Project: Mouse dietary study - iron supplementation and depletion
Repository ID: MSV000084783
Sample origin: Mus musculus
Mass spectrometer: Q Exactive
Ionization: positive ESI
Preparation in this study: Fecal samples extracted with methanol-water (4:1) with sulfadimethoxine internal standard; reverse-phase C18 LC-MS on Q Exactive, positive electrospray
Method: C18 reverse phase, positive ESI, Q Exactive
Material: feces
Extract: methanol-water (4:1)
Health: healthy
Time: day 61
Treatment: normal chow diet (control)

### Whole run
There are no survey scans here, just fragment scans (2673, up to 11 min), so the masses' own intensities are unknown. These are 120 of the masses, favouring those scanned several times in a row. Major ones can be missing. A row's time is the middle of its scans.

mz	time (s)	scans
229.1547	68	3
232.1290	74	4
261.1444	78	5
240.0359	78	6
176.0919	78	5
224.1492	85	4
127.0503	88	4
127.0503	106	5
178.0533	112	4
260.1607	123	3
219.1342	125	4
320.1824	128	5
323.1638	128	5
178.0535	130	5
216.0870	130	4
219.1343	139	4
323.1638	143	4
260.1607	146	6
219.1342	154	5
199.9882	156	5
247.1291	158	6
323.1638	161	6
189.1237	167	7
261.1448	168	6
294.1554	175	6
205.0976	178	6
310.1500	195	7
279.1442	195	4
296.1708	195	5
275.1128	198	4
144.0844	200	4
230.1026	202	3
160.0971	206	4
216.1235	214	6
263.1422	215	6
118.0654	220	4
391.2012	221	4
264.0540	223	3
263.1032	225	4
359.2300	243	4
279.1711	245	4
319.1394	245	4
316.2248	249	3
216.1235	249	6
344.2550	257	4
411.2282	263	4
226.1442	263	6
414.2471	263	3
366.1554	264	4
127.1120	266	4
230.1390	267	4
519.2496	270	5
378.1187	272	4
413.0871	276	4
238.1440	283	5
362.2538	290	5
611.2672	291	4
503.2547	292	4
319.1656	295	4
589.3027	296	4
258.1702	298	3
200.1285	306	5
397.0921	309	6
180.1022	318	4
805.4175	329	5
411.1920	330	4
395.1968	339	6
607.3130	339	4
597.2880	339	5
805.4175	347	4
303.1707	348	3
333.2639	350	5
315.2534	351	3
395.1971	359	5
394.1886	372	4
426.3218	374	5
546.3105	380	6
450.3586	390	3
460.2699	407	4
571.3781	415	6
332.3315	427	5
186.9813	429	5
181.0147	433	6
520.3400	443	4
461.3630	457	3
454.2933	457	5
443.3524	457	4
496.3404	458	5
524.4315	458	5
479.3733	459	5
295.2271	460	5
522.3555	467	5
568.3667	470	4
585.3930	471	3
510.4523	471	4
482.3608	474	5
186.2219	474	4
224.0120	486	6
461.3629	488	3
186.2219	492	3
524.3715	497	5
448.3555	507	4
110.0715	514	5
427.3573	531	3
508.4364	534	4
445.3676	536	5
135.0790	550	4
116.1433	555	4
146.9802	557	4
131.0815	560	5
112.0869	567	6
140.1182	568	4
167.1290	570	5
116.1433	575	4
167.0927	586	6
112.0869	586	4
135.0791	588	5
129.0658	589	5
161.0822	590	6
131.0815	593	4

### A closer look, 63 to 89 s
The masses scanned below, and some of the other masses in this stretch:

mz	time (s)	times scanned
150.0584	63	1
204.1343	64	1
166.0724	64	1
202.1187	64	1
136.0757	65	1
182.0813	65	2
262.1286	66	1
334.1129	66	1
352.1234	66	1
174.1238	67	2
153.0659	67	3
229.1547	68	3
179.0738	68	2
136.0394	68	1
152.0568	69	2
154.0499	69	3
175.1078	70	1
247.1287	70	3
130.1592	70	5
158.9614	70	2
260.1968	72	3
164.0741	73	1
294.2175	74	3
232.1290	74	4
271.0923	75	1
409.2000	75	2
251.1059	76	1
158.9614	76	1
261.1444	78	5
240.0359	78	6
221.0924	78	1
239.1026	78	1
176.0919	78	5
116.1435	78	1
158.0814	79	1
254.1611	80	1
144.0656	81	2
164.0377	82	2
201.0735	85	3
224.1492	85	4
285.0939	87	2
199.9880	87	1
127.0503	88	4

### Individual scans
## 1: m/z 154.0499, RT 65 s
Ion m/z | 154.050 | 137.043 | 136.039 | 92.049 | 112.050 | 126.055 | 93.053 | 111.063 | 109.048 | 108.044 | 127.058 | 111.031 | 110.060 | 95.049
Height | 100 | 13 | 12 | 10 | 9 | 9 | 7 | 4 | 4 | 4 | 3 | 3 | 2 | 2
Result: Ion formula C7H8NO3+; adduct and structure open. Estimated probability 1.00.
Peaks: 92.049 C6H6N+ loss of CH2O3; 95.049 C6H7O+ loss of CHNO2; 108.044 C6H6NO+ loss of CH2O2; 110.060 C6H8NO+ loss of CO2; 111.031 C5H5NO2+•; 126.055 C6H8NO2+ loss of CO; 136.039 C7H6NO2+ loss of H2O; 154.050 C7H8NO3+ (precursor)

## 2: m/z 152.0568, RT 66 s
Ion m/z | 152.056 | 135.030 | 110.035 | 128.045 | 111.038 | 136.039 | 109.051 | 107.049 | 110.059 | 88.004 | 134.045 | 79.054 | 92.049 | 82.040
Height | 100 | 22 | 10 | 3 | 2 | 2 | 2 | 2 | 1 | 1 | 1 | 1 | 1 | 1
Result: Ion formula C5H6N5O+; adduct and structure open. Estimated probability 1.00.
Peaks: 109.051 C4H5N4+ loss of HNCO; 110.035 C4H4N3O+ loss of CH2N2; 134.045 C5H4N5+ loss of H2O; 135.030 C5H3N4O+ loss of NH3; 152.056 C5H6N5O+ (precursor)

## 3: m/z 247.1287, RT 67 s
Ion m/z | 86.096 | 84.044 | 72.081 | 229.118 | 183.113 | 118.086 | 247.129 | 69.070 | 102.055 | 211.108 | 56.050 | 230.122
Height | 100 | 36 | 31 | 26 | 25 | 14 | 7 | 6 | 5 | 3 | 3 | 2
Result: Ion C10H19N2O5+, likely [M+H]+ of C10H18N2O5; structure open. Estimated probability 0.99.
Candidates for C10H18N2O5 [M+H]+, with the chance of each: Ile-Asp, CCC(C)C(N)C(=O)NC(CC(=O)O)C(=O)O: 0.14; Leu-Asp, CC(C)CC(N)C(=O)NC(CC(=O)O)C(=O)O: 0.12; Asp-Ile, CCC(C)C(NC(=O)C(N)CC(=O)O)C(=O)O: 0.03; not listed: 0.71
Peaks: 69.070 C5H9+; 72.081 C4H10N+; 84.044 C4H6NO+; 86.096 C5H12N+; 102.055 C4H8NO2+; 118.086 C5H12NO2+; 183.113 C9H15N2O2+ loss of CH2O2 + H2O; 229.118 C10H17N2O4+ loss of H2O; 247.129 C10H19N2O5+ (precursor)

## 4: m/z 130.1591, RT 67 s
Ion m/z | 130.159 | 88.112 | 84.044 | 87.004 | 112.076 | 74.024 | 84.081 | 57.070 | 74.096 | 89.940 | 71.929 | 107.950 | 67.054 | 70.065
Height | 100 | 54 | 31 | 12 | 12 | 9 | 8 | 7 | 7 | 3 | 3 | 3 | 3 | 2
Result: Ion formula probably C8H20N+.

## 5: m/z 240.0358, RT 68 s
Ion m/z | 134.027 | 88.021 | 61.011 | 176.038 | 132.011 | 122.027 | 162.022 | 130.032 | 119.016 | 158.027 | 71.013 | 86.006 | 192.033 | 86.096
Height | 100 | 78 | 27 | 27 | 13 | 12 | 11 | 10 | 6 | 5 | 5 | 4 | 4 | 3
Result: Ion formula probably C7H14NO4S2+. Estimated probability 0.70.
Peaks: 61.011 C2H5S+; 71.013 C3H3O2+; 86.006 C3H4NS+; 88.021 C3H6NS+; 119.016 C4H7O2S+; 122.027 C3H8NO2S+; 130.032 C5H8NOS+; 132.011 C4H6NO2S+; 134.027 C4H8NO2S+; 158.027 C6H8NO2S+; 162.022 C5H8NO3S+ loss of C2H6OS; 176.038 C6H10NO3S+ loss of CH4OS

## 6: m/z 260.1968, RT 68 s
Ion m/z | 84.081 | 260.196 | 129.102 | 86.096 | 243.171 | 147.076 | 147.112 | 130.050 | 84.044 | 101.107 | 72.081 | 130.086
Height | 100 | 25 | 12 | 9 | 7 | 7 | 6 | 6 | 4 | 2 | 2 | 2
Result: Tentatively H-Lys-Leu-OH, CC(C)CC(NC(=O)C(N)CCCCN)C(=O)O or a related isomer (C12H25N3O3, [M+H]+). Estimated probability 0.57.
Peaks: 84.081 C5H10N+; 86.096 C5H12N+; 129.102 C6H13N2O+; 130.050 C5H8NO3+; 147.076 C5H11N2O3+; 147.112 C6H15N2O2+; 243.171 C12H23N2O3+ loss of NH3; 260.196 C12H26N3O3+ (precursor)

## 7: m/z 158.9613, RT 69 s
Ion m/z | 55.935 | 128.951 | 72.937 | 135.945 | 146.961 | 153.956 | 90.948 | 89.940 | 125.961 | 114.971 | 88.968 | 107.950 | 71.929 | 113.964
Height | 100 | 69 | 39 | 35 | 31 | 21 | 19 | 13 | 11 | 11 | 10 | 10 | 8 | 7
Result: Reads as salt cluster ion. Estimated probability 0.80.

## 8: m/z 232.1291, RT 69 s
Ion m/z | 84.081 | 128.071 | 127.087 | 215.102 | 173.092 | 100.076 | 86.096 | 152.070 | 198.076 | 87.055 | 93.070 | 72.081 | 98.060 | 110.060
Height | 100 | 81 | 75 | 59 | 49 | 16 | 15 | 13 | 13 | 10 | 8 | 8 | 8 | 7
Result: Ion C9H18N3O4+, likely [M+H]+ of C9H17N3O4; structure open. Estimated probability 0.86.
Candidates for C9H17N3O4 [M+H]+, with the chance of each: N-acetylhomocitrulline, CC(=O)NC(CCCCNC(N)=O)C(=O)O: 0.48; not listed: 0.52
Peaks: 72.081 C4H10N+; 84.081 C5H10N+; 86.096 C5H12N+; 87.055 C3H7N2O+; 93.070 C7H9+; 98.060 C5H8NO+; 100.076 C5H10NO+; 110.060 C6H8NO+; 127.087 C6H11N2O+; 128.071 C6H10NO2+; 152.070 C8H10NO2+; 173.092 C7H13N2O3+ loss of C2H5NO; 215.102 C9H15N2O4+ loss of NH3

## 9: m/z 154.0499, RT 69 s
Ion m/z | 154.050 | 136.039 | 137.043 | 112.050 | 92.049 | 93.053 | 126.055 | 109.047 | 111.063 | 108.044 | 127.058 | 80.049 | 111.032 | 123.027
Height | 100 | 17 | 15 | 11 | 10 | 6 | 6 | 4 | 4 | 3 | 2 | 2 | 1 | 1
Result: Ion formula probably C7H8NO3+. Another ion of the same compound would help confirm this.

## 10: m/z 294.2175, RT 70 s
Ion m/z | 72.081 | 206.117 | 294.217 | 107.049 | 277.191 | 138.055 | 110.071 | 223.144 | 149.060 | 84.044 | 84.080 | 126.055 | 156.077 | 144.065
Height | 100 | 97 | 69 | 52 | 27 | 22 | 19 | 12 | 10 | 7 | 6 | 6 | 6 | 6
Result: Ion formula C16H28N3O2+; adduct and structure open. Estimated probability 0.99.
Peaks: 72.081 C4H10N+; 84.044 C4H6NO+; 84.080 C5H10N+; 107.049 C7H7O+; 110.071 C5H8N3+; 126.055 C6H8NO2+; 138.055 C7H8NO2+; 149.060 C9H9O2+; 156.077 C6H10N3O2+; 206.117 C12H16NO2+ loss of C4H12N2; 223.144 C12H19N2O2+ loss of C4H9N; 277.191 C16H25N2O2+ loss of NH3; 294.217 C16H28N3O2+ (precursor)

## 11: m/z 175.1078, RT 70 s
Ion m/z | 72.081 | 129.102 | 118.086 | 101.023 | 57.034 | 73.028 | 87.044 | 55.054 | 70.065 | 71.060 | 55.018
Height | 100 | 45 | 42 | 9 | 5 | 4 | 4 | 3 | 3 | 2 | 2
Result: Likely Gly-Val, CC(C)C(NC(=O)CN)C(=O)O or a close isomer (C7H14N2O3, [M+H]+). Estimated probability 0.80. Class: Carboxylic acids and derivatives.
Peaks: 57.034 C3H5O+; 72.081 C4H10N+; 101.023 C4H5O3+ loss of C3H10N2; 118.086 C5H12NO2+ loss of C2H3NO; 129.102 C6H13N2O+ loss of CH2O2

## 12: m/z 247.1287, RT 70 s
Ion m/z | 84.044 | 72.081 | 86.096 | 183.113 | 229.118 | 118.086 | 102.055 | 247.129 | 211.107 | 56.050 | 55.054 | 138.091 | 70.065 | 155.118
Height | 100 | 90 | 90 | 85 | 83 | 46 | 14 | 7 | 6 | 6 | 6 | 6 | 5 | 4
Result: Tentatively H-glu-val-oh, CC(C)C(NC(=O)C(N)CCC(=O)O)C(=O)O or a related isomer (C10H18N2O5, [M+H]+). Estimated probability 0.66.
Peaks: 55.054 C4H7+; 56.050 C3H6N+; 70.065 C4H8N+; 72.081 C4H10N+; 84.044 C4H6NO+; 86.096 C5H12N+; 102.055 C4H8NO2+; 118.086 C5H12NO2+; 138.091 C8H12NO+; 183.113 C9H15N2O2+ loss of CH2O2 + H2O; 211.107 C10H15N2O3+ loss of 2 H2O; 229.118 C10H17N2O4+ loss of H2O; 247.129 C10H19N2O5+ (precursor)

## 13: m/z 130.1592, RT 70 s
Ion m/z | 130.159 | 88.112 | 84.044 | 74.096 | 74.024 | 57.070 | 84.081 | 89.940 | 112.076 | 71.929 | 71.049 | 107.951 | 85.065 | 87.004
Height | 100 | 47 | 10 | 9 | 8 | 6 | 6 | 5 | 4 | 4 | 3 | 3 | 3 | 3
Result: Ion formula probably C8H20N+. Estimated probability 0.78.
Peaks: 57.070 C4H9+ loss of C4H11N; 74.096 C4H12N+ loss of C4H8; 88.112 C5H14N+ loss of C3H6; 130.159 C8H20N+ (precursor)

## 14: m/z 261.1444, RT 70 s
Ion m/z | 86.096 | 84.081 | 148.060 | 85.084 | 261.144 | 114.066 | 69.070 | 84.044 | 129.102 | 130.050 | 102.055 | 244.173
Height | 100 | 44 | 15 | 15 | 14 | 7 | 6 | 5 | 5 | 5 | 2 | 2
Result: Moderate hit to Leu-Glu, CC(C)CC(N)C(=O)NC(CCC(=O)O)C(=O)O; C11H20N2O5 as [M+H]+. The formula is firmer than the structure.
Peaks: 69.070 C5H9+; 84.044 C4H6NO+; 84.081 C5H10N+; 86.096 C5H12N+; 102.055 C4H8NO2+; 129.102 C6H13N2O+; 130.050 C5H8NO3+; 148.060 C5H10NO4+; 261.144 C11H21N2O5+ (precursor)

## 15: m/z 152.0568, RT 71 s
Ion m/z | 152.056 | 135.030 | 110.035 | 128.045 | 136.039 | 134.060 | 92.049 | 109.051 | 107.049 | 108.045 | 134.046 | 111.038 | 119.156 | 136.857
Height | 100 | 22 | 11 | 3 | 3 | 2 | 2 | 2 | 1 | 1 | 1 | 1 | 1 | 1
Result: Ion formula probably C5H6N5O+. This spectrum alone may not be enough to confirm it. Estimated probability 0.83.
Peaks: 109.051 C4H5N4+ loss of HNCO; 110.035 C4H4N3O+ loss of CH2N2; 134.046 C5H4N5+ loss of H2O; 135.030 C5H3N4O+ loss of NH3; 136.039 C5H4N4O+•; 152.056 C5H6N5O+ (precursor)

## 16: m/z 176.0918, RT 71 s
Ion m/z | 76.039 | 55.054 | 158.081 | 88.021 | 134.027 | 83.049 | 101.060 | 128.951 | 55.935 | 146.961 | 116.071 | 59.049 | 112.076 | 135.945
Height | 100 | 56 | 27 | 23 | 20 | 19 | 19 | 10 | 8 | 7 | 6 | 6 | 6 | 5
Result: Ion C7H14NO4+, likely [M+H]+ of C7H13NO4; structure open. Estimated probability 0.96.
Peaks: 55.054 C4H7+; 59.049 C3H7O+; 76.039 C2H6NO2+; 83.049 C5H7O+ loss of C2H7NO3; 101.060 C5H9O2+ loss of C2H5NO2; 112.076 C6H10NO+ loss of CH2O2 + H2O; 116.071 C5H10NO2+ loss of C2H4O2; 158.081 C7H12NO3+ loss of H2O

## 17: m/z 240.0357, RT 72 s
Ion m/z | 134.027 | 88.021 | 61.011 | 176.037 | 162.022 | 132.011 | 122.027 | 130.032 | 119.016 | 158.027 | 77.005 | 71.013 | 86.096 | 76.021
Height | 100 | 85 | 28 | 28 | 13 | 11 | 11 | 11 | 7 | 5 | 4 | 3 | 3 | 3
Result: Ion formula probably C7H14NO4S2+. Estimated probability 0.70.
Peaks: 61.011 C2H5S+; 88.021 C3H6NS+; 119.016 C4H7O2S+; 122.027 C3H8NO2S+; 130.032 C5H8NOS+; 132.011 C4H6NO2S+; 134.027 C4H8NO2S+; 158.027 C6H8NO2S+; 162.022 C5H8NO3S+ loss of C2H6OS; 176.037 C6H10NO3S+ loss of CH4OS

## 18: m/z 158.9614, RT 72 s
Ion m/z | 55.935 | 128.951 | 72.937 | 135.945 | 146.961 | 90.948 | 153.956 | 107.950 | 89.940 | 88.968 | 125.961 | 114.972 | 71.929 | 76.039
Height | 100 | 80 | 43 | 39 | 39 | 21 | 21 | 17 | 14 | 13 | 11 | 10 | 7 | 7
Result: Reads as salt cluster ion. Estimated probability 0.80.

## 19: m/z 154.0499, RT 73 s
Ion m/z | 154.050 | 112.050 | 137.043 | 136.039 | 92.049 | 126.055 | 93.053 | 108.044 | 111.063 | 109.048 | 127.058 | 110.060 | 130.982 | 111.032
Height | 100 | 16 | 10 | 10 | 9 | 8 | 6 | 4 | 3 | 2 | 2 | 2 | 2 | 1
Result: Ion formula C7H8NO3+; adduct and structure open.

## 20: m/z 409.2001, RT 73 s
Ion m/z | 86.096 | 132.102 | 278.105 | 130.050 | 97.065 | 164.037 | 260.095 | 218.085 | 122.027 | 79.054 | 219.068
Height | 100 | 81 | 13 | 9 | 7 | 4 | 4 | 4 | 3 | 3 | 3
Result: Fragments with one fitting formula: 132.102 C6H14NO2+, 130.050 C5H8NO3+, 97.065 C6H9O+, 86.096 C5H12N+. Often a marker: 86.096 (leucine or isoleucine immonium); isomers are possible. Ranked ion formulas (unconfirmed): C17H33N2O7S+, score 0.19.

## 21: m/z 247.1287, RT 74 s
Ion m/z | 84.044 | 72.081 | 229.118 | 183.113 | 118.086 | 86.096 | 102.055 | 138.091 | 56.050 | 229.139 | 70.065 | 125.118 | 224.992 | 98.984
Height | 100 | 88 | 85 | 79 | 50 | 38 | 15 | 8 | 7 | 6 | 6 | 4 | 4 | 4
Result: Tentatively H-glu-val-oh, CC(C)C(NC(=O)C(N)CCC(=O)O)C(=O)O or a related isomer (C10H18N2O5, [M+H]+). Estimated probability 0.66. Class: Carboxylic acids and derivatives.
Peaks: 56.050 C3H6N+; 70.065 C4H8N+; 72.081 C4H10N+; 84.044 C4H6NO+; 86.096 C5H12N+; 102.055 C4H8NO2+; 118.086 C5H12NO2+; 138.091 C8H12NO+; 183.113 C9H15N2O2+ loss of CH2O2 + H2O; 229.118 C10H17N2O4+ loss of H2O

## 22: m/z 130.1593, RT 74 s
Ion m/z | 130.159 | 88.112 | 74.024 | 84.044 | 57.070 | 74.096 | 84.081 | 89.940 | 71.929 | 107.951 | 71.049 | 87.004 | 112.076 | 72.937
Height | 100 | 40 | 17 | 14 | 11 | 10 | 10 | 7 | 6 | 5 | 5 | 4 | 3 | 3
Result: Ion formula probably C8H20N+.

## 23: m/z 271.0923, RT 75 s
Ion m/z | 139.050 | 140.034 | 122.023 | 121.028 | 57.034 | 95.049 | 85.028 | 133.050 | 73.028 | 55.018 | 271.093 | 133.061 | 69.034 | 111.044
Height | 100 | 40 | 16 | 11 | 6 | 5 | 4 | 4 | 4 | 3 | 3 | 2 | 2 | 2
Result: Ion C11H15N2O6+, likely [M+H]+ of C11H14N2O6; structure open. Estimated probability 0.85.
Candidates for C11H14N2O6 [M+H]+, with the chance of each: 1 Beta-ribofuranosylpyridin-4-one 3-carboxamide, NC(=O)c1cn(C2OC(CO)C(O)C2O)ccc1=O: 0.14; NC(=O)c1cccn(C2OC(CO)C(O)C2O)c1=O: 0.06; not listed: 0.80
Peaks: 57.034 C3H5O+; 85.028 C4H5O2+; 95.049 C6H7O+; 121.028 C7H5O2+; 122.023 C6H4NO2+; 133.050 C5H9O4+; 139.050 C6H7N2O2+; 140.034 C6H6NO3+; 271.093 C11H15N2O6+ (precursor)

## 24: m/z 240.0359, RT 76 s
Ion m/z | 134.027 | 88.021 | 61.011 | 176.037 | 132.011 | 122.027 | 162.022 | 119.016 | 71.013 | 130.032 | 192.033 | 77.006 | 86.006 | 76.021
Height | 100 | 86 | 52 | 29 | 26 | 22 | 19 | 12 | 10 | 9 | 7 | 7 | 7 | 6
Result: Ion formula probably C7H14NO4S2+. Estimated probability 0.70.
Peaks: 61.011 C2H5S+; 71.013 C3H3O2+; 76.021 C2H6NS+; 77.006 C2H5OS+; 86.006 C3H4NS+; 88.021 C3H6NS+; 119.016 C4H7O2S+; 122.027 C3H8NO2S+; 130.032 C5H8NOS+; 132.011 C4H6NO2S+; 134.027 C4H8NO2S+; 162.022 C5H8NO3S+ loss of C2H6OS; 176.037 C6H10NO3S+ loss of CH4OS; 192.033 C6H10NO4S+ loss of CH4S

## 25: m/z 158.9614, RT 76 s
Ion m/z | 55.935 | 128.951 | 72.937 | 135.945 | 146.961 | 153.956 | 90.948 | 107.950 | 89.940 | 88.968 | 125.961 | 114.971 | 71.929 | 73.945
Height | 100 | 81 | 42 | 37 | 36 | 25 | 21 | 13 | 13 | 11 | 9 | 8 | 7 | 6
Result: Reads as salt cluster ion. Estimated probability 0.80.

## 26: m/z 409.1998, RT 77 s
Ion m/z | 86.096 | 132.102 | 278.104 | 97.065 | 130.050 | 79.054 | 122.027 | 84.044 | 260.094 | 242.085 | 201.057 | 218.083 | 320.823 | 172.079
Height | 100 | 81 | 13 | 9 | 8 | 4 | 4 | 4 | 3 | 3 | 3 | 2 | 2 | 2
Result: Fragments with one fitting formula: 132.102 C6H14NO2+, 130.050 C5H8NO3+, 97.065 C6H9O+, 86.096 C5H12N+. Often a marker: 86.096 (leucine or isoleucine immonium); isomers are possible.

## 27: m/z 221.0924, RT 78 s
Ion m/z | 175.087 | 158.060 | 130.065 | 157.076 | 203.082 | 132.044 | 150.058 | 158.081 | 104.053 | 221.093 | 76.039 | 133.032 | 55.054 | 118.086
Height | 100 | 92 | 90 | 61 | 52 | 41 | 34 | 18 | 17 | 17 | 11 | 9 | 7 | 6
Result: Tentatively Oxindolylalanine, NC(CC1C(=O)Nc2ccccc21)C(=O)O (C11H12N2O3, [M+H]+). Estimated probability 0.60.
Candidates for C11H12N2O3 [M+H]+, with the chance of each: Oxindolylalanine, NC(CC1C(=O)Nc2ccccc21)C(=O)O: 0.60; O=C(O)C1CC2c3ccccc3NOC2N1: 0.04; 2-(3-amino-2-oxo-3,4-dihydro-1H-quinolin-4-yl)acetic acid, NC1C(=O)Nc2ccccc2C1CC(=O)O: 0.04; O=C(O)C1CC2(O)c3ccccc3NC2N1: 0.03; not listed: 0.29
Peaks: 55.054 C4H7+; 76.039 C2H6NO2+; 130.065 C9H8N+ loss of C2H5NO3; 132.044 C8H6NO+ loss of C3H7NO2; 157.076 C10H9N2+ loss of CH2O2 + H2O; 158.060 C10H8NO+ loss of CH5NO2; 175.087 C10H11N2O+ loss of CH2O2; 203.082 C11H11N2O2+ loss of H2O; 221.093 C11H13N2O3+ (precursor)

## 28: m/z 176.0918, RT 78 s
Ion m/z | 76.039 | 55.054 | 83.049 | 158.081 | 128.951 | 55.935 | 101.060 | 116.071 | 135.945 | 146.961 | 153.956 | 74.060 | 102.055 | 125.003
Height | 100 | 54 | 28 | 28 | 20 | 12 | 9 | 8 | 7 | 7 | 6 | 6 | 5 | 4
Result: Ion C7H14NO4+, likely [M+H]+ of C7H13NO4; structure open. Estimated probability 0.99. Class: Carboxylic acids and derivatives.
Peaks: 55.054 C4H7+; 74.060 C3H8NO+; 76.039 C2H6NO2+; 83.049 C5H7O+ loss of C2H7NO3; 101.060 C5H9O2+ loss of C2H5NO2; 102.055 C4H8NO2+ loss of C3H6O2; 116.071 C5H10NO2+ loss of C2H4O2; 158.081 C7H12NO3+ loss of H2O

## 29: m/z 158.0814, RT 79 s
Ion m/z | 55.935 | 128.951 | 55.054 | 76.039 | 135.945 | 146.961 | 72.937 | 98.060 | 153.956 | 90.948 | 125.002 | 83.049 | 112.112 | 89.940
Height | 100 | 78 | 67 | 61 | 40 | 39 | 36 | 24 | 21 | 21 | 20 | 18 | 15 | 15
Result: Elutes with scan 16, and together they fit one molecule, C7H13NO4, as [M+H]+ there and [M+H-H2O]+ here. So this ion is probably C7H12NO3+.

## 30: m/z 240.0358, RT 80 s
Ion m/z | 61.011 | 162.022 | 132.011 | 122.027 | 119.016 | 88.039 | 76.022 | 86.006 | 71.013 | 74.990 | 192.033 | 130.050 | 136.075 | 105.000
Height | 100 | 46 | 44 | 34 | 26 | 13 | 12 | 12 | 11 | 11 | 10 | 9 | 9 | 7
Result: Ion C7H14NO4S2+, likely [M+H]+ of C7H13NO4S2; structure open. Estimated probability 0.85.
Peaks: 61.011 C2H5S+; 71.013 C3H3O2+; 74.990 C2H3OS+; 76.022 C2H6NS+; 86.006 C3H4NS+; 88.039 C3H6NO2+; 105.000 C3H5O2S+; 119.016 C4H7O2S+; 122.027 C3H8NO2S+; 130.050 C5H8NO3+; 132.011 C4H6NO2S+; 162.022 C5H8NO3S+ loss of C2H6OS; 192.033 C6H10NO4S+ loss of CH4S

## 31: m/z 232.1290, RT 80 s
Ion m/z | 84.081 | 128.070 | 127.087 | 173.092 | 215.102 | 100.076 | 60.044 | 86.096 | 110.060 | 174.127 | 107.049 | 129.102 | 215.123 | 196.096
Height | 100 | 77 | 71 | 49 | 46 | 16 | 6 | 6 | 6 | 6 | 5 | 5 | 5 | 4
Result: Ion C9H18N3O4+, likely [M+H]+ of C9H17N3O4; structure open. Estimated probability 0.87.
Candidates for C9H17N3O4 [M+H]+, with the chance of each: N-acetylhomocitrulline, CC(=O)NC(CCCCNC(N)=O)C(=O)O: 0.48; not listed: 0.52
Peaks: 60.044 C2H6NO+; 84.081 C5H10N+; 86.096 C5H12N+; 100.076 C5H10NO+; 107.049 C7H7O+; 110.060 C6H8NO+; 127.087 C6H11N2O+; 128.070 C6H10NO2+; 129.102 C6H13N2O+; 173.092 C7H13N2O3+ loss of C2H5NO; 215.102 C9H15N2O4+ loss of NH3

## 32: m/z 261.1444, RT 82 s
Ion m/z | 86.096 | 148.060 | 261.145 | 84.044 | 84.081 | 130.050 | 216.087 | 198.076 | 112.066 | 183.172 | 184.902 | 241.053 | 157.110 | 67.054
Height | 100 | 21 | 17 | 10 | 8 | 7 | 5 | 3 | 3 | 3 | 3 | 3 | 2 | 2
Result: Likely Leu-Glu, CC(C)CC(N)C(=O)NC(CCC(=O)O)C(=O)O or a close isomer (C11H20N2O5, [M+H]+). Estimated probability 0.87.
Peaks: 84.044 C4H6NO+; 84.081 C5H10N+; 86.096 C5H12N+; 130.050 C5H8NO3+; 148.060 C5H10NO4+; 216.087 C9H14NO5+ loss of C2H7N; 261.145 C11H21N2O5+ (precursor)

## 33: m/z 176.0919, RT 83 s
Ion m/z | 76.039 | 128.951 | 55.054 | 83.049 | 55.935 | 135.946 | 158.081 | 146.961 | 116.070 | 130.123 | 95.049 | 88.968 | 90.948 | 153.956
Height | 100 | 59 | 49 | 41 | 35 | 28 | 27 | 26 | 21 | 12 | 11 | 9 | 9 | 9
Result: Ion C7H14NO4+, likely [M+H]+ of C7H13NO4; structure open. Estimated probability 0.98. Class: Carboxylic acids and derivatives.
Peaks: 55.054 C4H7+; 76.039 C2H6NO2+; 83.049 C5H7O+ loss of C2H7NO3; 95.049 C6H7O+; 116.070 C5H10NO2+ loss of C2H4O2; 158.081 C7H12NO3+ loss of H2O

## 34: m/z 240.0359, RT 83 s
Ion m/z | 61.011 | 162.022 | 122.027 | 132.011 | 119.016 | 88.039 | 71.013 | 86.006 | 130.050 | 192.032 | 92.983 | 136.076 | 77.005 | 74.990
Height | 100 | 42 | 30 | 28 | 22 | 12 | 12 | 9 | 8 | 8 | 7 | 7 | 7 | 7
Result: Ion C7H14NO4S2+, likely [M+H]+ of C7H13NO4S2; structure open. Estimated probability 0.85. Class: Carboxylic acids and derivatives.
Peaks: 61.011 C2H5S+; 71.013 C3H3O2+; 74.990 C2H3OS+; 77.005 C2H5OS+; 86.006 C3H4NS+; 88.039 C3H6NO2+; 92.983 C2H5S2+; 119.016 C4H7O2S+; 122.027 C3H8NO2S+; 130.050 C5H8NO3+; 132.011 C4H6NO2S+; 162.022 C5H8NO3S+ loss of C2H6OS; 192.032 C6H10NO4S+ loss of CH4S

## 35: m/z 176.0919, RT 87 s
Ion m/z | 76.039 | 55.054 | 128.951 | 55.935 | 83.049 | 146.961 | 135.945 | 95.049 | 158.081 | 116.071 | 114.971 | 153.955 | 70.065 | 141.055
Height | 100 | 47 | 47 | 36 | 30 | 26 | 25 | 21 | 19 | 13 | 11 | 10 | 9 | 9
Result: Ion C7H14NO4+, likely [M+H]+ of C7H13NO4; structure open. Estimated probability 0.96.
Peaks: 55.054 C4H7+; 70.065 C4H8N+; 76.039 C2H6NO2+; 83.049 C5H7O+ loss of C2H7NO3; 95.049 C6H7O+; 116.071 C5H10NO2+ loss of C2H4O2; 141.055 C7H9O3+ loss of H2O + NH3; 158.081 C7H12NO3+ loss of H2O

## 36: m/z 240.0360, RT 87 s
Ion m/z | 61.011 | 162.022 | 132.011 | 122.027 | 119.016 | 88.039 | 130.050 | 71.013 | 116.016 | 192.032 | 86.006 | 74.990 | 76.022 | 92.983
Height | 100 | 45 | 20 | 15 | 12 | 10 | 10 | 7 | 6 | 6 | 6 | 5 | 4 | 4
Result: Ion formula probably C7H14NO4S2+. Estimated probability 0.86.
Peaks: 61.011 C2H5S+; 71.013 C3H3O2+; 74.990 C2H3OS+; 76.022 C2H6NS+; 86.006 C3H4NS+; 88.039 C3H6NO2+; 116.016 C4H6NOS+; 119.016 C4H7O2S+; 122.027 C3H8NO2S+; 130.050 C5H8NO3+; 132.011 C4H6NO2S+; 162.022 C5H8NO3S+ loss of C2H6OS; 192.032 C6H10NO4S+ loss of CH4S

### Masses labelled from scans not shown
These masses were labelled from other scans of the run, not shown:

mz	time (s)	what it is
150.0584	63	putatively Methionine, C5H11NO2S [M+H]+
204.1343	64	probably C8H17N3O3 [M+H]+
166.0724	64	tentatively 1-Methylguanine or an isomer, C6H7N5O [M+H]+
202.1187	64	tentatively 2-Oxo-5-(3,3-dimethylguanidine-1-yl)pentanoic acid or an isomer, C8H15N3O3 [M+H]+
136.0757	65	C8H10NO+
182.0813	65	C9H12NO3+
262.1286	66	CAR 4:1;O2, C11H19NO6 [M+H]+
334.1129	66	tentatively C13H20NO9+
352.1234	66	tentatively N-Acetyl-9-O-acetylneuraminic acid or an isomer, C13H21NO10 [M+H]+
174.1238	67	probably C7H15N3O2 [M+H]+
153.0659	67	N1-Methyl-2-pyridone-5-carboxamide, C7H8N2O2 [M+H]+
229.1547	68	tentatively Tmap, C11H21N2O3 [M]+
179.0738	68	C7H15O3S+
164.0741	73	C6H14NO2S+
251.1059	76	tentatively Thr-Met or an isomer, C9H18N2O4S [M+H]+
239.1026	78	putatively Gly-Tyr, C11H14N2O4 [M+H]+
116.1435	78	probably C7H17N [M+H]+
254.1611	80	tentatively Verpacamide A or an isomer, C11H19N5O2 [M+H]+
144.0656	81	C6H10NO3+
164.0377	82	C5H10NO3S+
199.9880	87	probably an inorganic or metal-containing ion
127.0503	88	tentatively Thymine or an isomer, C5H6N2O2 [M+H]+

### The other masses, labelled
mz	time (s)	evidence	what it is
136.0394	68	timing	probably [M+H-NH3]+ of the molecule that gives 153.0659 (N1-Methyl-2-pyridone-5-carboxamide)
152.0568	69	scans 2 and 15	C5H6N5O+
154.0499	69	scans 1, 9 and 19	C7H8NO3+
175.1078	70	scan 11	likely Gly-Val or an isomer, C7H14N2O3 [M+H]+
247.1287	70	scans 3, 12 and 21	tentatively H-glu-val-oh or an isomer, C10H18N2O5 [M+H]+
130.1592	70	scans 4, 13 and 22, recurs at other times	tentatively C8H20N+ (perhaps background, or a peak's tail)
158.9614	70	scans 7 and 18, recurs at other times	probably a salt cluster ion (perhaps background, or a peak's tail)
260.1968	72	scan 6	tentatively H-Lys-Leu-OH or an isomer, C12H25N3O3 [M+H]+
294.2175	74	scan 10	C16H28N3O2+
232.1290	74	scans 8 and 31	probably C9H17N3O4 [M+H]+
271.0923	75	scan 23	probably C11H14N2O6 [M+H]+
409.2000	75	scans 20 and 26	unassigned
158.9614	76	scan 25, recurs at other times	probably a salt cluster ion (perhaps background, or a peak's tail)
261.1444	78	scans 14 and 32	likely Leu-Glu or an isomer, C11H20N2O5 [M+H]+
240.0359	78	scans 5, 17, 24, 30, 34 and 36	probably C7H13NO4S2 [M+H]+
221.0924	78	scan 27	tentatively Oxindolylalanine, C11H12N2O3 [M+H]+
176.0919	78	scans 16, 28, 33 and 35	probably C7H13NO4 [M+H]+
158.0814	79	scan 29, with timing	probably [M+H-H2O]+ of the molecule that gives 176.0919 (C7H13NO4)
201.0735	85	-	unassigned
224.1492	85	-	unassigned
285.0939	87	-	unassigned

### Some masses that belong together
- At 67 s, 2 masses probably come from one molecule, N1-Methyl-2-pyridone-5-carboxamide (C7H8N2O2): 153.0659 [M+H]+ and 136.0394 [M+H-NH3]+.
- At 78 s, 2 masses probably come from one molecule, C7H13NO4: 176.0919 [M+H]+ and 158.0814 [M+H-H2O]+.